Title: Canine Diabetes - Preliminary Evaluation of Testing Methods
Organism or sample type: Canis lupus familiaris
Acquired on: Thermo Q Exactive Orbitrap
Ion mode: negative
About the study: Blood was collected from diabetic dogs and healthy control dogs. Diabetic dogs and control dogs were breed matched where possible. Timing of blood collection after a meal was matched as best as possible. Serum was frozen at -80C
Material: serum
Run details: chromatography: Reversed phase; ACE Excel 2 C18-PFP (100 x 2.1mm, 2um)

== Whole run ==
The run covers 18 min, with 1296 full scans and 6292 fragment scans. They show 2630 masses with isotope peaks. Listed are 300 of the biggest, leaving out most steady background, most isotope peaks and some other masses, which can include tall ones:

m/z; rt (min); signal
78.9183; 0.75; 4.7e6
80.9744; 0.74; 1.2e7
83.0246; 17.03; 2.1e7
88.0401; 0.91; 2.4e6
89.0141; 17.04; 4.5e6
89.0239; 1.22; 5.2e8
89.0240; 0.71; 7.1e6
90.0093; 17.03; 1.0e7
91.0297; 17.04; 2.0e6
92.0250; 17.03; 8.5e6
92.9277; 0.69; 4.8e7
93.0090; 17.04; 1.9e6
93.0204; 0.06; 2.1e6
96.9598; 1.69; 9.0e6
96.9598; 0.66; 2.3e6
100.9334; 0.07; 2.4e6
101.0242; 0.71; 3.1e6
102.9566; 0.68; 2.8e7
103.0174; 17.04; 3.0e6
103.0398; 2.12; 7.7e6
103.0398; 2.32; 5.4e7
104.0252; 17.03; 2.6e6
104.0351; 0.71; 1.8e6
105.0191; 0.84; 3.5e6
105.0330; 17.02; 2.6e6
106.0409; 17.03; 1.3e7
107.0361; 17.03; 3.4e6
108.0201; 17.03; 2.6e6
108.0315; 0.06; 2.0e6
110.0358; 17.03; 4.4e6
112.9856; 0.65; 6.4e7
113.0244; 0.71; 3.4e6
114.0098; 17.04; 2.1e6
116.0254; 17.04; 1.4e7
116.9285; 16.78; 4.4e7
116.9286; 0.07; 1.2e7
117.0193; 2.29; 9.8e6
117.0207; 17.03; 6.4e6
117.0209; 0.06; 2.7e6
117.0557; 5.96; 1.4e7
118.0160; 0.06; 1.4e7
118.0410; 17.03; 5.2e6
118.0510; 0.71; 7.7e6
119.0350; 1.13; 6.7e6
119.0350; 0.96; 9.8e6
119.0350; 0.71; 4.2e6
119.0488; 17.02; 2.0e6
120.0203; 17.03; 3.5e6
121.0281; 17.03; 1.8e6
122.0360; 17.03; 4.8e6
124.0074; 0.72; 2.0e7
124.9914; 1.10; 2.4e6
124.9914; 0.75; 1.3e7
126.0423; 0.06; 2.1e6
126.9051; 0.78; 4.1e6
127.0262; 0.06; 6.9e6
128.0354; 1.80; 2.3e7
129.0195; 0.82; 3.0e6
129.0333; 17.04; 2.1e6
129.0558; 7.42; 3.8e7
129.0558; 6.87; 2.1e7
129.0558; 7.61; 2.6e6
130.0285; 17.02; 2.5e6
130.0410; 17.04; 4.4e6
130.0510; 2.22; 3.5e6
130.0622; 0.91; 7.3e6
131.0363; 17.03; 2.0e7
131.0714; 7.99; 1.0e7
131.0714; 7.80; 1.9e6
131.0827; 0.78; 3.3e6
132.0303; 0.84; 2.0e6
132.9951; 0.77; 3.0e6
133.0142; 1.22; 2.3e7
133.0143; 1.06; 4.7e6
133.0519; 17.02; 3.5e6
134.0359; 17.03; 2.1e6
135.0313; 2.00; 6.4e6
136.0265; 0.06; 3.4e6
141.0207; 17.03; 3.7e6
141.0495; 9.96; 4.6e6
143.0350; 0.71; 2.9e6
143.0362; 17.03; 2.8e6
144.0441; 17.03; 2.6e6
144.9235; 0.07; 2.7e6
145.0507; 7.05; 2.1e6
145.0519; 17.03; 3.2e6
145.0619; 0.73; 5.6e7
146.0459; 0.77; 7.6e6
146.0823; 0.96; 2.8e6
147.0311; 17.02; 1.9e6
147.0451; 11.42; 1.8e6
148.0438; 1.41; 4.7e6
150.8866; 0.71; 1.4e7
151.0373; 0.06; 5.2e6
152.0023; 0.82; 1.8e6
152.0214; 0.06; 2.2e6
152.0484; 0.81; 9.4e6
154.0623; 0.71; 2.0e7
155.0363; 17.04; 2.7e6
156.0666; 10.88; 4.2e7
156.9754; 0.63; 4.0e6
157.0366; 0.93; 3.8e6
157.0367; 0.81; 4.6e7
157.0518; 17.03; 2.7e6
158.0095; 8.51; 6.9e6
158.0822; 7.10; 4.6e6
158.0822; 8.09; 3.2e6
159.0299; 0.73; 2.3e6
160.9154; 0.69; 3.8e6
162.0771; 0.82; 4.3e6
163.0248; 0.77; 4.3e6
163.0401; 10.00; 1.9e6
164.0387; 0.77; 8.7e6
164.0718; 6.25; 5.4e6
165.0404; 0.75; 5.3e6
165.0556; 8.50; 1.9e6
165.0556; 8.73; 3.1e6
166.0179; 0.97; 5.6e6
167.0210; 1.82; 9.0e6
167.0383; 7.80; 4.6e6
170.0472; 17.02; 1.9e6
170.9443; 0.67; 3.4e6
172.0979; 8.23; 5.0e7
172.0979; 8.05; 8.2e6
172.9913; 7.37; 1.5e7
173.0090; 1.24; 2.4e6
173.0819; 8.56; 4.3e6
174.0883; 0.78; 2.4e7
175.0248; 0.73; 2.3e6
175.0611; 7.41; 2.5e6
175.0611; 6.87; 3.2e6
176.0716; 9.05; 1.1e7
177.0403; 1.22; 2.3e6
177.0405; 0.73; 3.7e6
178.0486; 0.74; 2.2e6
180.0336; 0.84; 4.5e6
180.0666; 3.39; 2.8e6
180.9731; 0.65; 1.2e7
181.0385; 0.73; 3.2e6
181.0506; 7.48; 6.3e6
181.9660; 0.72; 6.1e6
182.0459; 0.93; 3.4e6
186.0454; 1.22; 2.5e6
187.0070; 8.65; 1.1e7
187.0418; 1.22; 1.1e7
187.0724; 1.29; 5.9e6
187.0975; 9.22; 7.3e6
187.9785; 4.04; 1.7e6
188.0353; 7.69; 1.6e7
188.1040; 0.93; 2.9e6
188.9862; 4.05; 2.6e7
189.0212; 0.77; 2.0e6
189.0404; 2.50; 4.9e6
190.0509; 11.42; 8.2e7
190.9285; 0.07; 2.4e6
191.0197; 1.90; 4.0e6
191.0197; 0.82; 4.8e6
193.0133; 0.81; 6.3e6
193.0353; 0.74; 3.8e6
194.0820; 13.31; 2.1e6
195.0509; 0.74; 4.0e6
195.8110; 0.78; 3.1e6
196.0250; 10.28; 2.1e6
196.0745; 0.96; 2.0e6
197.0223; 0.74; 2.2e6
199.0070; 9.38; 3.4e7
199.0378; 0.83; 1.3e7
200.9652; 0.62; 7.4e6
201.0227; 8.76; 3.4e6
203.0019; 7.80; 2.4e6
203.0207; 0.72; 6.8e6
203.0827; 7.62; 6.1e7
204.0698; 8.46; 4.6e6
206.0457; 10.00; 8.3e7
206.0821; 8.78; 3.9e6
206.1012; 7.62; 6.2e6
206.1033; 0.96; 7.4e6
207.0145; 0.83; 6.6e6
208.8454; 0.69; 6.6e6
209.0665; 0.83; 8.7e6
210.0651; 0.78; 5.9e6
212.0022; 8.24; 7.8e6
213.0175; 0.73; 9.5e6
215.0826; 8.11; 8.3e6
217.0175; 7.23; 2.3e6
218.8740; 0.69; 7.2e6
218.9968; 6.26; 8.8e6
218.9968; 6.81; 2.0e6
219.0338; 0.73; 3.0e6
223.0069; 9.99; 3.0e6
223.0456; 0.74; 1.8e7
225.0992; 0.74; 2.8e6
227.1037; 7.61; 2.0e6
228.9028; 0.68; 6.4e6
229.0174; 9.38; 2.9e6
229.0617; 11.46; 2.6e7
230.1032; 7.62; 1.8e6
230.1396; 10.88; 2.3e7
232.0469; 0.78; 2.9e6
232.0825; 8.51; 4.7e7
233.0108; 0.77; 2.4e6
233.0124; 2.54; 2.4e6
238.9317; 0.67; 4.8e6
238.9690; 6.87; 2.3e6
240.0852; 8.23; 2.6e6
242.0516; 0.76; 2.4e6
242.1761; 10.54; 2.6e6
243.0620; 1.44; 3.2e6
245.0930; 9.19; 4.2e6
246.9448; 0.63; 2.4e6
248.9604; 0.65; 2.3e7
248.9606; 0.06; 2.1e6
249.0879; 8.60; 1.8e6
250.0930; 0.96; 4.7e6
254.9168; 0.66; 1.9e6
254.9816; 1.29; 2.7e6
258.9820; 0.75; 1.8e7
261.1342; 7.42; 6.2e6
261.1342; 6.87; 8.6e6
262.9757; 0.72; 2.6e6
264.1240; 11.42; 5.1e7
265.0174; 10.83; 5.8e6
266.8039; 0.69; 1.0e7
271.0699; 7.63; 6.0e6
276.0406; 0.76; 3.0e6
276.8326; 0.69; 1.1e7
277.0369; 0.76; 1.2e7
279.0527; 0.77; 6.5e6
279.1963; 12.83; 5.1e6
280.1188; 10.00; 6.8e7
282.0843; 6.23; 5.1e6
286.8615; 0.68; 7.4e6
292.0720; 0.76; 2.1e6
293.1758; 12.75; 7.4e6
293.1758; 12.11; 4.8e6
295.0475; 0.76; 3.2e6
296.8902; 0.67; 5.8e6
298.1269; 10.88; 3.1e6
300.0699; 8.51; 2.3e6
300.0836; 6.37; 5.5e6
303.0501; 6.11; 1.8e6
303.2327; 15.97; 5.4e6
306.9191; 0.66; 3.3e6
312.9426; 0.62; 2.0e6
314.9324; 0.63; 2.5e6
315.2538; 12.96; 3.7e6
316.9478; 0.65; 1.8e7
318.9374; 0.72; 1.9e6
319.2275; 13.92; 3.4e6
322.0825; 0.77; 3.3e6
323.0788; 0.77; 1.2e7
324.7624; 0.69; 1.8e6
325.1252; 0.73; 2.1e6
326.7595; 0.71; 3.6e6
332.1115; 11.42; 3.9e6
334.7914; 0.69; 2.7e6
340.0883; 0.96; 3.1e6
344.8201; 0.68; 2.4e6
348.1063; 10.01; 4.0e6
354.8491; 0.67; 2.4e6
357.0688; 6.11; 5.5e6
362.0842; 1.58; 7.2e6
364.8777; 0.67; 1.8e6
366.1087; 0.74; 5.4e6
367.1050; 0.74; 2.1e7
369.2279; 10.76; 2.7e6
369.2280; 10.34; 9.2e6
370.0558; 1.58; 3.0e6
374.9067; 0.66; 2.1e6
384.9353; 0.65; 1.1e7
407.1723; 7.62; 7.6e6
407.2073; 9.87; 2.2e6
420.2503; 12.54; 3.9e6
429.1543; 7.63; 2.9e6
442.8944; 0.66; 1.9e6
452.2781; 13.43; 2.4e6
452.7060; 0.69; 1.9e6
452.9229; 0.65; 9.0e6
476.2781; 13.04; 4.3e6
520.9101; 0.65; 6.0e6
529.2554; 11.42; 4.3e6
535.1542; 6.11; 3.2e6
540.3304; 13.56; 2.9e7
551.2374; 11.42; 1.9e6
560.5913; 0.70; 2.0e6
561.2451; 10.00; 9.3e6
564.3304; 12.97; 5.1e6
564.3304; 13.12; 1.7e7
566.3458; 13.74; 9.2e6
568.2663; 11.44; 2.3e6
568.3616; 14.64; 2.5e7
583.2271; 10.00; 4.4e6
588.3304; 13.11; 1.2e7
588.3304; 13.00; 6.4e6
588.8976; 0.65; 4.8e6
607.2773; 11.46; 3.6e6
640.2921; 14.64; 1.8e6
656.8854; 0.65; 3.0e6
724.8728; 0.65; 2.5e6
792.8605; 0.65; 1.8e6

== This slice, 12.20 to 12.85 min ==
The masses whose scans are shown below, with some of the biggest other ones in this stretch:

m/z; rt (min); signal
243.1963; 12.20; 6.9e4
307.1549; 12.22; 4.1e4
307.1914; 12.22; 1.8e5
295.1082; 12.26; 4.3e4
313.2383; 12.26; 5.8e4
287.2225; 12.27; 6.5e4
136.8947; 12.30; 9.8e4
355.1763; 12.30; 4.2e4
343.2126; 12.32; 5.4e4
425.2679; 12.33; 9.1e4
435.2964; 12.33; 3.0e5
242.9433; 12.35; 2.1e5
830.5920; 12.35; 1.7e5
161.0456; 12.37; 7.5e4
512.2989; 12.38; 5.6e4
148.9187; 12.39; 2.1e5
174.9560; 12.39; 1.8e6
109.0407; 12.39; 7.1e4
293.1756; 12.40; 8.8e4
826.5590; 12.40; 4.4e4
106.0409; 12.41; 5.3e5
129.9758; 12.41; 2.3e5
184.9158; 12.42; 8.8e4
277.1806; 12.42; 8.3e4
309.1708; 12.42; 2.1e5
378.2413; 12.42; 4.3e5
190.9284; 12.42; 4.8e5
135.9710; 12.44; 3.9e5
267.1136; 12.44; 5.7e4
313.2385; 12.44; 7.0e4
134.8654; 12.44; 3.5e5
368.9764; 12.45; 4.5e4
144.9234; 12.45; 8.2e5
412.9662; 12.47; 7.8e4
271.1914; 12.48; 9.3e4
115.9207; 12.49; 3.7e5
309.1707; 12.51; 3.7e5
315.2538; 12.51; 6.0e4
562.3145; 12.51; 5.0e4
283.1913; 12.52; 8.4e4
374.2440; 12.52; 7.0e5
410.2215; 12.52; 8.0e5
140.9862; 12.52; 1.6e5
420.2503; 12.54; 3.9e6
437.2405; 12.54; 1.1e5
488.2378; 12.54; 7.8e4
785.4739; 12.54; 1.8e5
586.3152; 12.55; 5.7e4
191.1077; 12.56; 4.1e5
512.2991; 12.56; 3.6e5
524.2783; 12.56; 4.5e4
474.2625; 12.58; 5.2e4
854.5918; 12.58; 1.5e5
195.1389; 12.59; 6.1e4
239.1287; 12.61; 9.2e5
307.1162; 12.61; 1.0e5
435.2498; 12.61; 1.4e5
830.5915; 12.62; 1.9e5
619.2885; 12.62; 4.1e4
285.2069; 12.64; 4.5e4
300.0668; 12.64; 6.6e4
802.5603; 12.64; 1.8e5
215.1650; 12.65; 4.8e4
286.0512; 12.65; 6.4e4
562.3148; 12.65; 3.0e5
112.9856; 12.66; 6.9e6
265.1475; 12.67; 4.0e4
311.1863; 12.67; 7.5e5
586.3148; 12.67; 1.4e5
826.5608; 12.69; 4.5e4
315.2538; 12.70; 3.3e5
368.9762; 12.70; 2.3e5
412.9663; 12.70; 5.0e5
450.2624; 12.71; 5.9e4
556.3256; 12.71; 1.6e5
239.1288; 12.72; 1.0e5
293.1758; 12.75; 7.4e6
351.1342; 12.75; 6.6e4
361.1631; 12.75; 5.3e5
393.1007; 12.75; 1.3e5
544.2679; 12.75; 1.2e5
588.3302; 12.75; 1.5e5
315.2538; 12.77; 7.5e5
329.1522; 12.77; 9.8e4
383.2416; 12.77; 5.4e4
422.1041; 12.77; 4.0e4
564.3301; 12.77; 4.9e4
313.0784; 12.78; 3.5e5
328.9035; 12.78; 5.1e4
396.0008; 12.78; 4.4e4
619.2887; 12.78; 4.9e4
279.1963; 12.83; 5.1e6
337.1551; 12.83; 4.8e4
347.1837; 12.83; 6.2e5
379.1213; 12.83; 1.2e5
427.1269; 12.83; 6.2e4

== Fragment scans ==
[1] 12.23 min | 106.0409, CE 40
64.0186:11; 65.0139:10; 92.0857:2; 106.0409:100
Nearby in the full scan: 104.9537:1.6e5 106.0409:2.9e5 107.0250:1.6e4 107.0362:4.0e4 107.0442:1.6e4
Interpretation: Ion C5H4N3-, likely [M-H]- of C5H5N3; structure open. (p = 0.98).
Peak assignments: 106.0409 = precursor | 65.0139 = C3HN2- (C2H3N lost) | 64.0186 = C4H2N- (CH2N2 lost)
Structure candidates for C5H5N3 [M-H]-, most likely first: 2-(1-aminoethylidene)propanedinitrile, CC(N)=C(C#N)C#N, p=0.06 | CC(CC#N)=NC#N (in silico), p=0.05 | none of these, p=0.89

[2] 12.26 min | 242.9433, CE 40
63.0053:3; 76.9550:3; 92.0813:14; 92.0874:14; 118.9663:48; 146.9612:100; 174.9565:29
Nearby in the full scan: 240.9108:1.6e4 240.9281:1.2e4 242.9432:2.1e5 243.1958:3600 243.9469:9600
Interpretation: Likely inorganic or metal-containing ion. (p = 0.80)

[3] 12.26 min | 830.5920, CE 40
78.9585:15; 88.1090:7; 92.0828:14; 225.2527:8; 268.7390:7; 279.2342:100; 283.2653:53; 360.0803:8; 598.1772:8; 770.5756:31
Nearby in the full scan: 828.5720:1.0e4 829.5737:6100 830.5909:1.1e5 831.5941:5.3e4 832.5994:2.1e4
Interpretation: Ion C45H85NO10P-, likely [M+HCOO]- of C44H84NO8P; structure open. (p = 0.97). Class: Glycerophospholipids.
Peak assignments: 283.2653 = C18H35O2- | 78.9585 = O3P-

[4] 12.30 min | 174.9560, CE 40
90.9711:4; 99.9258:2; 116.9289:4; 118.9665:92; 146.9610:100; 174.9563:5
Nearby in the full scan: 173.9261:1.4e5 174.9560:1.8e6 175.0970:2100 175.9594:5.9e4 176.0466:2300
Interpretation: Probably not a sample metabolite as such: calcium adduct ion, CaC3H3O6-. (p = 0.89)

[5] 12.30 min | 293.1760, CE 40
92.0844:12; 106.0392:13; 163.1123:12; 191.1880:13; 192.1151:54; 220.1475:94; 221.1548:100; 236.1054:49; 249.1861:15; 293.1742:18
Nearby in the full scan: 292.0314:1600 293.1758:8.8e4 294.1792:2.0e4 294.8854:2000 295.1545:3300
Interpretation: The ion is best explained as C17H25O4-.
Peak assignments: 293.1742 = precursor | 249.1861 = C16H25O2- (CO2 lost) | 236.1054 = C13H16O4-• | 221.1548 = C14H21O2- (C3H4O2 lost) | 220.1475 = C14H20O2-• | 192.1151 = C12H16O2-• | 163.1123 = C11H15O-

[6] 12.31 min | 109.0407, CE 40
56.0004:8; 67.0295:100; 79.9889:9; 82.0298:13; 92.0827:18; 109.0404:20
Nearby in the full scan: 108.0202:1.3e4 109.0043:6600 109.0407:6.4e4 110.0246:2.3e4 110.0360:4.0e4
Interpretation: Ion C5H5N2O-, likely [M-H]- of C5H6N2O; structure open. (p = 0.97).
Peak assignments: 109.0404 = precursor | 82.0298 = C4H4NO- (HCN lost) | 67.0295 = C3H3N2- (C2H2O lost)
Structure candidates for C5H6N2O [M-H]-, most likely first: N-[(Z)-2-cyanoethenyl]acetamide, CC(=O)NC=CC#N, p=0.43 | N-(1-cyanoethenyl)acetamide, C=C(C#N)NC(C)=O, p=0.08 | none of these, p=0.49

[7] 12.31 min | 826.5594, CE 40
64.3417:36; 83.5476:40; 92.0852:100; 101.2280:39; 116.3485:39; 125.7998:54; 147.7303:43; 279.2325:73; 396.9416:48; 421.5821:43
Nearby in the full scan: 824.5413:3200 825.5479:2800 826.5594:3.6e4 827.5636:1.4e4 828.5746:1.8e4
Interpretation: Ion formula probably C45H81NO10P-. Some main peaks are unassigned, so the spectrum may be mixed.

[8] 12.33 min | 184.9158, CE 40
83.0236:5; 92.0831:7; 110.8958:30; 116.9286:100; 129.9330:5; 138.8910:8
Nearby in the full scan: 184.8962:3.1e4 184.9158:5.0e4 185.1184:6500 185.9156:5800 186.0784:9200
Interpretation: Likely inorganic or metal-containing ion. (p = 0.80)

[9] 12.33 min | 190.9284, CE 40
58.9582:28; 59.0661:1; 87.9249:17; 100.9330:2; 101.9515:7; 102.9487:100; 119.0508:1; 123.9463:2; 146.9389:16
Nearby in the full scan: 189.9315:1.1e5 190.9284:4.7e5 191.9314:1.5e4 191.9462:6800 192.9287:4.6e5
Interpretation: Likely inorganic or metal-containing ion. (p = 0.80)

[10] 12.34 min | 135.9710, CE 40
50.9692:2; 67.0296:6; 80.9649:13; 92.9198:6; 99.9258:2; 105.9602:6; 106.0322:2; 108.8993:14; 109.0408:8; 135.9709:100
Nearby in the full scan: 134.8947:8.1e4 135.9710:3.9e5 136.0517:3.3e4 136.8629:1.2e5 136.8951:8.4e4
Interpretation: Ion C2H2NO4S-, likely [M-H]- of C2H3NO4S; structure open.

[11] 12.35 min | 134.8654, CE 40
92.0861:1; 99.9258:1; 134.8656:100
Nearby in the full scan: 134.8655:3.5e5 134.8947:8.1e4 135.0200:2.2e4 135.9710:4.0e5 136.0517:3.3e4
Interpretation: Likely inorganic or metal-containing ion. This scan alone may not settle the call. (p = 0.77)

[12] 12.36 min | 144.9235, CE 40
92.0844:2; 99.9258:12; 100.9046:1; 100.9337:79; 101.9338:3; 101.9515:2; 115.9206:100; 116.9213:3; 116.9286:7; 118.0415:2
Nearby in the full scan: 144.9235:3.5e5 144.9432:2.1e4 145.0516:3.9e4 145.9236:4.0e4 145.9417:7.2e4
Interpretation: Likely inorganic or metal-containing ion. (p = 0.80)

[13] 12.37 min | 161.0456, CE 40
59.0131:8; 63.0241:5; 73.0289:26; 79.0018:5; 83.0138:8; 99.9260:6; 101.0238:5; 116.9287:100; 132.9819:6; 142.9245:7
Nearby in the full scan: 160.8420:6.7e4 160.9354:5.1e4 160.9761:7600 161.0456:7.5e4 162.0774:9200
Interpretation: Likely inorganic or metal-containing ion. (p = 0.80) The spectrum may be mixed.

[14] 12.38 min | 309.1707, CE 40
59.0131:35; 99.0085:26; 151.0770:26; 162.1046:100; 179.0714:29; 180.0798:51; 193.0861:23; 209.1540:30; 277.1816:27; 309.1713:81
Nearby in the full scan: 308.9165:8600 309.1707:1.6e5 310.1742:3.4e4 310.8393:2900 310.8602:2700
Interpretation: Ion formula probably C17H25O5-. (p = 0.80).
Peak assignments: 309.1713 = precursor | 209.1540 = C13H21O2- | 193.0861 = C11H13O3- | 180.0798 = C10H12O3-• | 179.0714 = C10H11O3- | 162.1046 = C11H14O-• | 151.0770 = C9H11O2- | 99.0085 = C4H3O3- | 59.0131 = C2H3O2-

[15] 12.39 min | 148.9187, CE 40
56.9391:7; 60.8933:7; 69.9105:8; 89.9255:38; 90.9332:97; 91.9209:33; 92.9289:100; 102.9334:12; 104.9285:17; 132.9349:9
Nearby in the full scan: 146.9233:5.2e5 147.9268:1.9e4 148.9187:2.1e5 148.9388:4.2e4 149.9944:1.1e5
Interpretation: Likely inorganic or metal-containing ion. (p = 0.80)

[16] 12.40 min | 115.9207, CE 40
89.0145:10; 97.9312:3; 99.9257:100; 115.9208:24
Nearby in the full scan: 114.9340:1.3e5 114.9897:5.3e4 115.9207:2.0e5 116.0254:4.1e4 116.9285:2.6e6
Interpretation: Likely inorganic or metal-containing ion. This scan alone may not settle the call. (p = 0.78)

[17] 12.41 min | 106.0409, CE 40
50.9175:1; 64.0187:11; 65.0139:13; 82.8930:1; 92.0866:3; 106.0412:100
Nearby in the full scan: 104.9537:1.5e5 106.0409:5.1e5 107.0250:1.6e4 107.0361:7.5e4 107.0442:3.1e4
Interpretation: Ion C5H4N3-, likely [M-H]- of C5H5N3; structure open. (p = 0.98).
Peak assignments: 106.0412 = precursor | 65.0139 = C3HN2- (C2H3N lost) | 64.0187 = C4H2N- (CH2N2 lost)
Structure candidates for C5H5N3 [M-H]-, most likely first: 2-(1-aminoethylidene)propanedinitrile, CC(N)=C(C#N)C#N, p=0.06 | CC(CC#N)=NC#N (in silico), p=0.05 | none of these, p=0.89

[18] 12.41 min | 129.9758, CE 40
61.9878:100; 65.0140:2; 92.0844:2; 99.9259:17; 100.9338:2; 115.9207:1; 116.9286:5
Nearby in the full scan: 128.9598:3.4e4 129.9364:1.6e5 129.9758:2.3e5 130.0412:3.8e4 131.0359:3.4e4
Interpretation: Likely inorganic or metal-containing ion. (p = 0.80)

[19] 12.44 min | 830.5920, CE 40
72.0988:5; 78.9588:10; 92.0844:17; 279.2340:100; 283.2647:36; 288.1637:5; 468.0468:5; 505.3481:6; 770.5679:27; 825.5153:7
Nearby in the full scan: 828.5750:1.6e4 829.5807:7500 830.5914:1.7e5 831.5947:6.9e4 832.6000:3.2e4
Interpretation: [M+HCOO]- of PC 18:0_18:2, C44H84NO8P (rule-based lipid annotation).
Peak assignments: 283.2647 = C18H35O2- | 78.9588 = O3P-

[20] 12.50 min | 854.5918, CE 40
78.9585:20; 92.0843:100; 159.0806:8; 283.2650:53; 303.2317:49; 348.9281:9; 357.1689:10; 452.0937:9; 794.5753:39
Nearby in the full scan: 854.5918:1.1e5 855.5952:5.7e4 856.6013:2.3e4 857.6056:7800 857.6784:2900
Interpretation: Level 3: PC 18:0_20:4 | C46H84NO8P | [M+HCOO]-.
Peak assignments: 357.1689 = C14H30O8P- | 283.2650 = C18H35O2- | 159.0806 = C11H11O- | 78.9585 = O3P-

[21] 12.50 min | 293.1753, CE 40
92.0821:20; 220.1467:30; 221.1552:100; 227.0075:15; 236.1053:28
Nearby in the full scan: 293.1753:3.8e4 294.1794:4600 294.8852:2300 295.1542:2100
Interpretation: Ion C17H25O4-, likely [M-H]- of C17H26O4; structure open. (p = 0.99).
Peak assignments: 236.1053 = C13H16O4-• | 221.1552 = C14H21O2- (C3H4O2 lost) | 220.1467 = C14H20O2-•
Structure candidates for C17H26O4 [M-H]-, most likely first: CC(C)(C)C1=CC(O)(CCC(=O)O)C=C(C(C)(C)C)C1=O, p=0.13 | CCOC(=O)C1=CC(O)(C(C)(C)C)C(=O)C(C(C)(C)C)=C1, p=0.03 | none of these, p=0.84

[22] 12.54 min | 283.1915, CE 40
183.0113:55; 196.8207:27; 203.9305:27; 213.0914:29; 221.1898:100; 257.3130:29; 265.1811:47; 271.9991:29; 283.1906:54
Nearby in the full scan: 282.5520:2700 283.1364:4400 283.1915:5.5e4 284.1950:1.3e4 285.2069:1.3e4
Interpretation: Ion formula probably C16H27O4-.

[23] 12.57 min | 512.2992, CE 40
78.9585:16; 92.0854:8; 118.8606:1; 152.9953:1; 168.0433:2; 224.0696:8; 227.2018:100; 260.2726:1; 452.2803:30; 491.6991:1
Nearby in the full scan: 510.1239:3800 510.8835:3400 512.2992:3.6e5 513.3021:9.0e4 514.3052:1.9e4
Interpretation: Fragments are those of a lysophosphatidylcholine. Mass fits LPC 14:0, C22H46NO7P, as [M+HCOO]-.
Peak assignments: 227.2018 = C14H27O2- | 224.0696 = C7H15NO5P- | 78.9585 = O3P-

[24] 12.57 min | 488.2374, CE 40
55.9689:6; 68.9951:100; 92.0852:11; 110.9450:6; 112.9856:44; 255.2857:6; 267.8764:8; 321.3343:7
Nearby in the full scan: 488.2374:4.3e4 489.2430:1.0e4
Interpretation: Ion formula probably C23H35N3NaO7-. This ion alone may not settle the call. (p = 0.72).
Peak assignments: 112.9856 = C2H2NaO4- | 68.9951 = CH2NaO2-

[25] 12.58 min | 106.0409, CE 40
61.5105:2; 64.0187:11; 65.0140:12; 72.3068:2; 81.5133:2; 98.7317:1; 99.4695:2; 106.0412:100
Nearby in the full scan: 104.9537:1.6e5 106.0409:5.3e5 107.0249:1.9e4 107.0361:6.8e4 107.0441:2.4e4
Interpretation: Ion C5H4N3-, likely [M-H]- of C5H5N3; structure open. (p = 0.98).
Peak assignments: 106.0412 = precursor | 65.0140 = C3HN2- (C2H3N lost) | 64.0187 = C4H2N- (CH2N2 lost)
Structure candidates for C5H5N3 [M-H]-, most likely first: 2-(1-aminoethylidene)propanedinitrile, CC(N)=C(C#N)C#N, p=0.06 | CC(CC#N)=NC#N (in silico), p=0.05 | none of these, p=0.89

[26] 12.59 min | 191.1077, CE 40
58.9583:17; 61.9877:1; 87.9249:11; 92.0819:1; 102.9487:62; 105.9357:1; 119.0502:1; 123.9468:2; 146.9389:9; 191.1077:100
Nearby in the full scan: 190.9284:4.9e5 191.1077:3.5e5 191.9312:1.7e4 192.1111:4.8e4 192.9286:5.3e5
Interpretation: Ion formula probably C12H15O2-. The spectrum may be mixed.

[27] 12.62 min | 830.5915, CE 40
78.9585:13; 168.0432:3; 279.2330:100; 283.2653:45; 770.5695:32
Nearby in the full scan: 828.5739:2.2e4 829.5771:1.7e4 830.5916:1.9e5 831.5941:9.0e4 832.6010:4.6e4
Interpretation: PC 18:0_18:2, C44H84NO8P, [M+HCOO]-; phosphatidylcholine by its class-specific fragments.
Peak assignments: 770.5695 = C43H81NO8P- (C2H4O2 lost) | 283.2653 = C18H35O2- | 279.2330 = C18H31O2- | 78.9585 = O3P-

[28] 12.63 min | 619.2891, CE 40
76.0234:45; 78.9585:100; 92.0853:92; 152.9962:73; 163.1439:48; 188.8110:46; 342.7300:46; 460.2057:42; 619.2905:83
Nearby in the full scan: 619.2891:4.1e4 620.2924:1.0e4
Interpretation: The ion is C29H48O12P-. This scan alone may not settle the call.

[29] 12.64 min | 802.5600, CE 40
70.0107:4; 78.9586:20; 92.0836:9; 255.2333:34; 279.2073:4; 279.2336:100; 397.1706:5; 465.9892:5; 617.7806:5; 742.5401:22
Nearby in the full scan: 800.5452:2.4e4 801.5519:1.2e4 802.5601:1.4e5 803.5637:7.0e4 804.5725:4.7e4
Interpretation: The fragments point to phosphatidylcholine: PC 16:0_18:2, C42H80NO8P, [M+HCOO]-.
Peak assignments: 742.5401 = C41H77NO8P- (C2H4O2 lost) | 279.2336 = C18H31O2- | 255.2333 = C16H31O2- | 78.9586 = O3P-

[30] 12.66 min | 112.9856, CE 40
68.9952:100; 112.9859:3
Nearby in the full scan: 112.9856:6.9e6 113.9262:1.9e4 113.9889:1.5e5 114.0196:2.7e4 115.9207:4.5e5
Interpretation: Likely Trifluoroacetic acid, O=C(O)C(F)(F)F (C2HF3O2, [M-H]-). (p = 0.76). Class: Carboxylic acids and derivatives. This scan alone may not settle the call.
Peak assignments: 112.9859 = precursor | 68.9952 = CF3- (CO2 lost)
Structure candidates for C2HF3O2 [M-H]-, most likely first: Trifluoroacetic acid, O=C(O)C(F)(F)F, p=0.76 | none of these, p=0.24

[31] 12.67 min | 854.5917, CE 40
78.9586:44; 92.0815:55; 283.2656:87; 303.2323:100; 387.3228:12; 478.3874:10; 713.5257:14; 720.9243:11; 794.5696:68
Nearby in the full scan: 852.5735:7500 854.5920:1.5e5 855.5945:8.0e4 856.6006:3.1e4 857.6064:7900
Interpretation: Level 3: PC 18:0_20:4 | C46H84NO8P | [M+HCOO]-.
Peak assignments: 794.5696 = C45H81NO8P- (C2H4O2 lost) | 713.5257 = C43H71NO7-• | 303.2323 = C20H31O2- | 78.9586 = O3P-

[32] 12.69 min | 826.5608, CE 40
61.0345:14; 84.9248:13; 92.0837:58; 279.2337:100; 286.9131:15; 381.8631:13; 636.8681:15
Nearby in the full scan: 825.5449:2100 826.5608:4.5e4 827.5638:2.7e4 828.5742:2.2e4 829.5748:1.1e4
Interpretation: Tentatively the lipid PC 36:4 (C44H80NO8P, [M+HCOO]-). Some main peaks are unassigned, so the spectrum may be mixed.

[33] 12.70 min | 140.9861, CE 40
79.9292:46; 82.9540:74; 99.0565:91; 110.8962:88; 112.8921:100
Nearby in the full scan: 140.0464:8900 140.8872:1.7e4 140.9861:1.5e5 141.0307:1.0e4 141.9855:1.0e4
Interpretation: Likely inorganic or metal-containing ion. (p = 0.80)

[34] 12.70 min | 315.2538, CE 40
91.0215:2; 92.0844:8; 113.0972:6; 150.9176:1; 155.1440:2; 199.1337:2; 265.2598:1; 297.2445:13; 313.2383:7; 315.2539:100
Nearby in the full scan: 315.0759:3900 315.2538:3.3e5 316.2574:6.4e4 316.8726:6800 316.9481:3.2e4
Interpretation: Ion C18H35O4-, likely [M-H]- of C18H36O4; structure open. (p = 0.95). Class: Fatty Acyls.
Peak assignments: 315.2539 = precursor | 297.2445 = C18H33O3- (H2O lost) | 199.1337 = C11H19O3- | 155.1440 = C10H19O- | 113.0972 = C7H13O-
Structure candidates for C18H36O4 [M-H]-, most likely first: 11,12-dihydroxyoctadecanoic acid, CCCCCCC(O)C(O)CCCCCCCCCC(=O)O, p=0.37 | 11,14-dihydroxyoctadecanoic acid, CCCCC(O)CCC(O)CCCCCCCCCC(=O)O, p=0.04 | none of these, p=0.59

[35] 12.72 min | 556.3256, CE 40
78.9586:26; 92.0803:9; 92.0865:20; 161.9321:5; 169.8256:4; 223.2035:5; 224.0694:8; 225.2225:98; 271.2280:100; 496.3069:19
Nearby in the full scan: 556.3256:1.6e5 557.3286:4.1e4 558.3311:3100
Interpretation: Tentatively the lipid LPC 16:0;O (C24H50NO8P, [M+HCOO]-). (p = 0.70).
Peak assignments: 271.2280 = C16H31O3- | 225.2225 = C15H29O- | 224.0694 = C7H15NO5P- | 78.9586 = O3P-

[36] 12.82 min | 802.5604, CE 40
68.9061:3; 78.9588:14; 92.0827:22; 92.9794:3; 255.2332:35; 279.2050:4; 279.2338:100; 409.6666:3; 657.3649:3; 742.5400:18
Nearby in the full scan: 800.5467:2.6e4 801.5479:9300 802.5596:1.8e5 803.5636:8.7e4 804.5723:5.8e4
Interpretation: Level 3: PC 16:0_18:2 | C42H80NO8P | [M+HCOO]-.
Peak assignments: 742.5400 = C41H77NO8P- (C2H4O2 lost) | 279.2338 = C18H31O2- | 255.2332 = C16H31O2- | 78.9588 = O3P-

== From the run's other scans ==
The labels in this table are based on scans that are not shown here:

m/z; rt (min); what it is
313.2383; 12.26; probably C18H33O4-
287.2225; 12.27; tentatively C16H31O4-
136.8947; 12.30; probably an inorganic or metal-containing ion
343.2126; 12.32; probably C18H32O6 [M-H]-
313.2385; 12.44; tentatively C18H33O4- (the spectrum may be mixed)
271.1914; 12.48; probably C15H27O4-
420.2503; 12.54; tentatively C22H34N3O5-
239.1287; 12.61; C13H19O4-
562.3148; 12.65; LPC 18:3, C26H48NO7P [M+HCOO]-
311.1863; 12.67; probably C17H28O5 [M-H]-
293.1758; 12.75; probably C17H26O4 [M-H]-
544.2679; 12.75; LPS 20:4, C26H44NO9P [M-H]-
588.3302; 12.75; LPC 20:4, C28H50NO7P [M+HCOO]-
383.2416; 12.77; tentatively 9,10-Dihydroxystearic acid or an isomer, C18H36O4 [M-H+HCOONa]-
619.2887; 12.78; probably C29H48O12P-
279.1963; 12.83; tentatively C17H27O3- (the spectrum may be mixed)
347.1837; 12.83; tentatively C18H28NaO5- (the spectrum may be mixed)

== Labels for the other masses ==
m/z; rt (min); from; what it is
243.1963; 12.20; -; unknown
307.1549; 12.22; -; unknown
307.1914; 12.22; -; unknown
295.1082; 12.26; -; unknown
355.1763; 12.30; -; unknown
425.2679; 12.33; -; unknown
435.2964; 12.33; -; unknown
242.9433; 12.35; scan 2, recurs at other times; probably an inorganic or metal-containing ion (perhaps background, or a peak's tail)
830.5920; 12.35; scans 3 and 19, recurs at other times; PC 18:0_18:2, C44H84NO8P [M+HCOO]- (perhaps background, or a peak's tail)
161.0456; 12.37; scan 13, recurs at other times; probably an inorganic or metal-containing ion (perhaps background, or a peak's tail)
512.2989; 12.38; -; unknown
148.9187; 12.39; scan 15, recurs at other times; probably an inorganic or metal-containing ion (perhaps background, or a peak's tail)
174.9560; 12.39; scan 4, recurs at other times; probably a calcium adduct ion (perhaps background, or a peak's tail)
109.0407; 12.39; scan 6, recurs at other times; probably C5H6N2O [M-H]- (perhaps background, or a peak's tail)
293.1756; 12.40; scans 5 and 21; probably C17H26O4 [M-H]-
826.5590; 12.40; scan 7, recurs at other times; tentatively C45H81NO10P- (the spectrum may be mixed) (perhaps background, or a peak's tail)
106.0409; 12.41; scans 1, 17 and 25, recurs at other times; probably C5H5N3 [M-H]- (perhaps background, or a peak's tail)
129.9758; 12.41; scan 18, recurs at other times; probably an inorganic or metal-containing ion (perhaps background, or a peak's tail)
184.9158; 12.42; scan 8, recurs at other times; probably an inorganic or metal-containing ion (perhaps background, or a peak's tail)
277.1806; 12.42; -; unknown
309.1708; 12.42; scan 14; tentatively C17H25O5-
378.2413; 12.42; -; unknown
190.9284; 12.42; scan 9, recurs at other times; probably an inorganic or metal-containing ion (perhaps background, or a peak's tail)
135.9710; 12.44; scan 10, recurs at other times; probably C2H3NO4S [M-H]- (perhaps background, or a peak's tail)
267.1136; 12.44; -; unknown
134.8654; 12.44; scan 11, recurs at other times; probably an inorganic or metal-containing ion (perhaps background, or a peak's tail)
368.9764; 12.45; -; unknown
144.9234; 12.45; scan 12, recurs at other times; probably an inorganic or metal-containing ion (perhaps background, or a peak's tail)
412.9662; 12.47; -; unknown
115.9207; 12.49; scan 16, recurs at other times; probably an inorganic or metal-containing ion (perhaps background, or a peak's tail)
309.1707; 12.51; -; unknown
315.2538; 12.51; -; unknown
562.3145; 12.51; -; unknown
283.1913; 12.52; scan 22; tentatively C16H27O4-
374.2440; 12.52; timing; probably [M-H]- of the molecule that gives 420.2503 (tentatively C21H33N3O3)
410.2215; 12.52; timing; probably [M+Cl]- of the molecule that gives 420.2503 (tentatively C21H33N3O3)
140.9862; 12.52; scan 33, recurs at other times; probably an inorganic or metal-containing ion (perhaps background, or a peak's tail)
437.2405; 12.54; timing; probably [M+NO3]- of the molecule that gives 420.2503 (tentatively C21H33N3O3)
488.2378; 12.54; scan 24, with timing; probably [M+HCOO+HCOONa]- of the molecule that gives 420.2503 (tentatively C21H33N3O3)
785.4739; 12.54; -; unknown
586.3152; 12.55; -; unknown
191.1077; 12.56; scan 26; tentatively C12H15O2- (the spectrum may be mixed)
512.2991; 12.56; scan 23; LPC 14:0, C22H46NO7P [M+HCOO]-
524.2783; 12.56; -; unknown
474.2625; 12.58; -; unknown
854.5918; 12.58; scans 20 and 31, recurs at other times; PC 18:0_20:4, C46H84NO8P [M+HCOO]- (perhaps background, or a peak's tail)
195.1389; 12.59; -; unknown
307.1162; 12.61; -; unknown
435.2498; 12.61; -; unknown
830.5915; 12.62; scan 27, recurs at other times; PC 18:0_18:2, C44H84NO8P [M+HCOO]- (perhaps background, or a peak's tail)
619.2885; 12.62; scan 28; probably C29H48O12P-
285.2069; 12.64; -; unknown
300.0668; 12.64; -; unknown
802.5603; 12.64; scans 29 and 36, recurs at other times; PC 16:0_18:2, C42H80NO8P [M+HCOO]- (perhaps background, or a peak's tail)
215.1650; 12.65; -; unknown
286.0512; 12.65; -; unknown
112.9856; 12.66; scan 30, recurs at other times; likely Trifluoroacetic acid, C2HF3O2 [M-H]-, usually a lab contaminant (perhaps background, or a peak's tail)
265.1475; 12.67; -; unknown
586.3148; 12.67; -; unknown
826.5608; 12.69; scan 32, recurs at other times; tentatively PC 36:4, C44H80NO8P [M+HCOO]- (the spectrum may be mixed) (perhaps background, or a peak's tail)
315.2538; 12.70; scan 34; probably C18H36O4 [M-H]-
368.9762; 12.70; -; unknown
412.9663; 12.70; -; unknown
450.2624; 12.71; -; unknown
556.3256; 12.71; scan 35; tentatively LPC 16:0;O, C24H50NO8P [M+HCOO]-
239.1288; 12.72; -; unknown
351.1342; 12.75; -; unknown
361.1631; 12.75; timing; probably [M-H+HCOONa]- of the molecule that gives 293.1758 (C17H26O4)
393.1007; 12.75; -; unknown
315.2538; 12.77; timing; probably [M-H]- of the molecule that gives 383.2416 (tentatively 9,10-Dihydroxystearic acid or an isomer)
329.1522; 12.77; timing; probably [M+Cl]- of the molecule that gives 293.1758 (C17H26O4)
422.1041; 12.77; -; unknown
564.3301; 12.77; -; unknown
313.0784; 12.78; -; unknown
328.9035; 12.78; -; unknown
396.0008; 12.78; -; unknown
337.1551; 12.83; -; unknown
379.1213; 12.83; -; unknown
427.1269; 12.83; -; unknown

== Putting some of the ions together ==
- At 12.54 min, 5 masses probably come from one molecule, C21H33N3O3: 420.2503 [M+HCOO]-, 374.2440 [M-H]-, 410.2215 [M+Cl]-, 437.2405 [M+NO3]- and 488.2378 [M+HCOO+HCOONa]-.
- At 12.75 min, 3 masses probably come from one molecule, C17H26O4: 293.1758 [M-H]-, 329.1522 [M+Cl]- and 361.1631 [M-H+HCOONa]-.
- At 12.77 min, 2 masses probably come from one molecule, tentatively 9,10-Dihydroxystearic acid or an isomer (C18H36O4): 383.2416 [M-H+HCOONa]- and 315.2538 [M-H]-.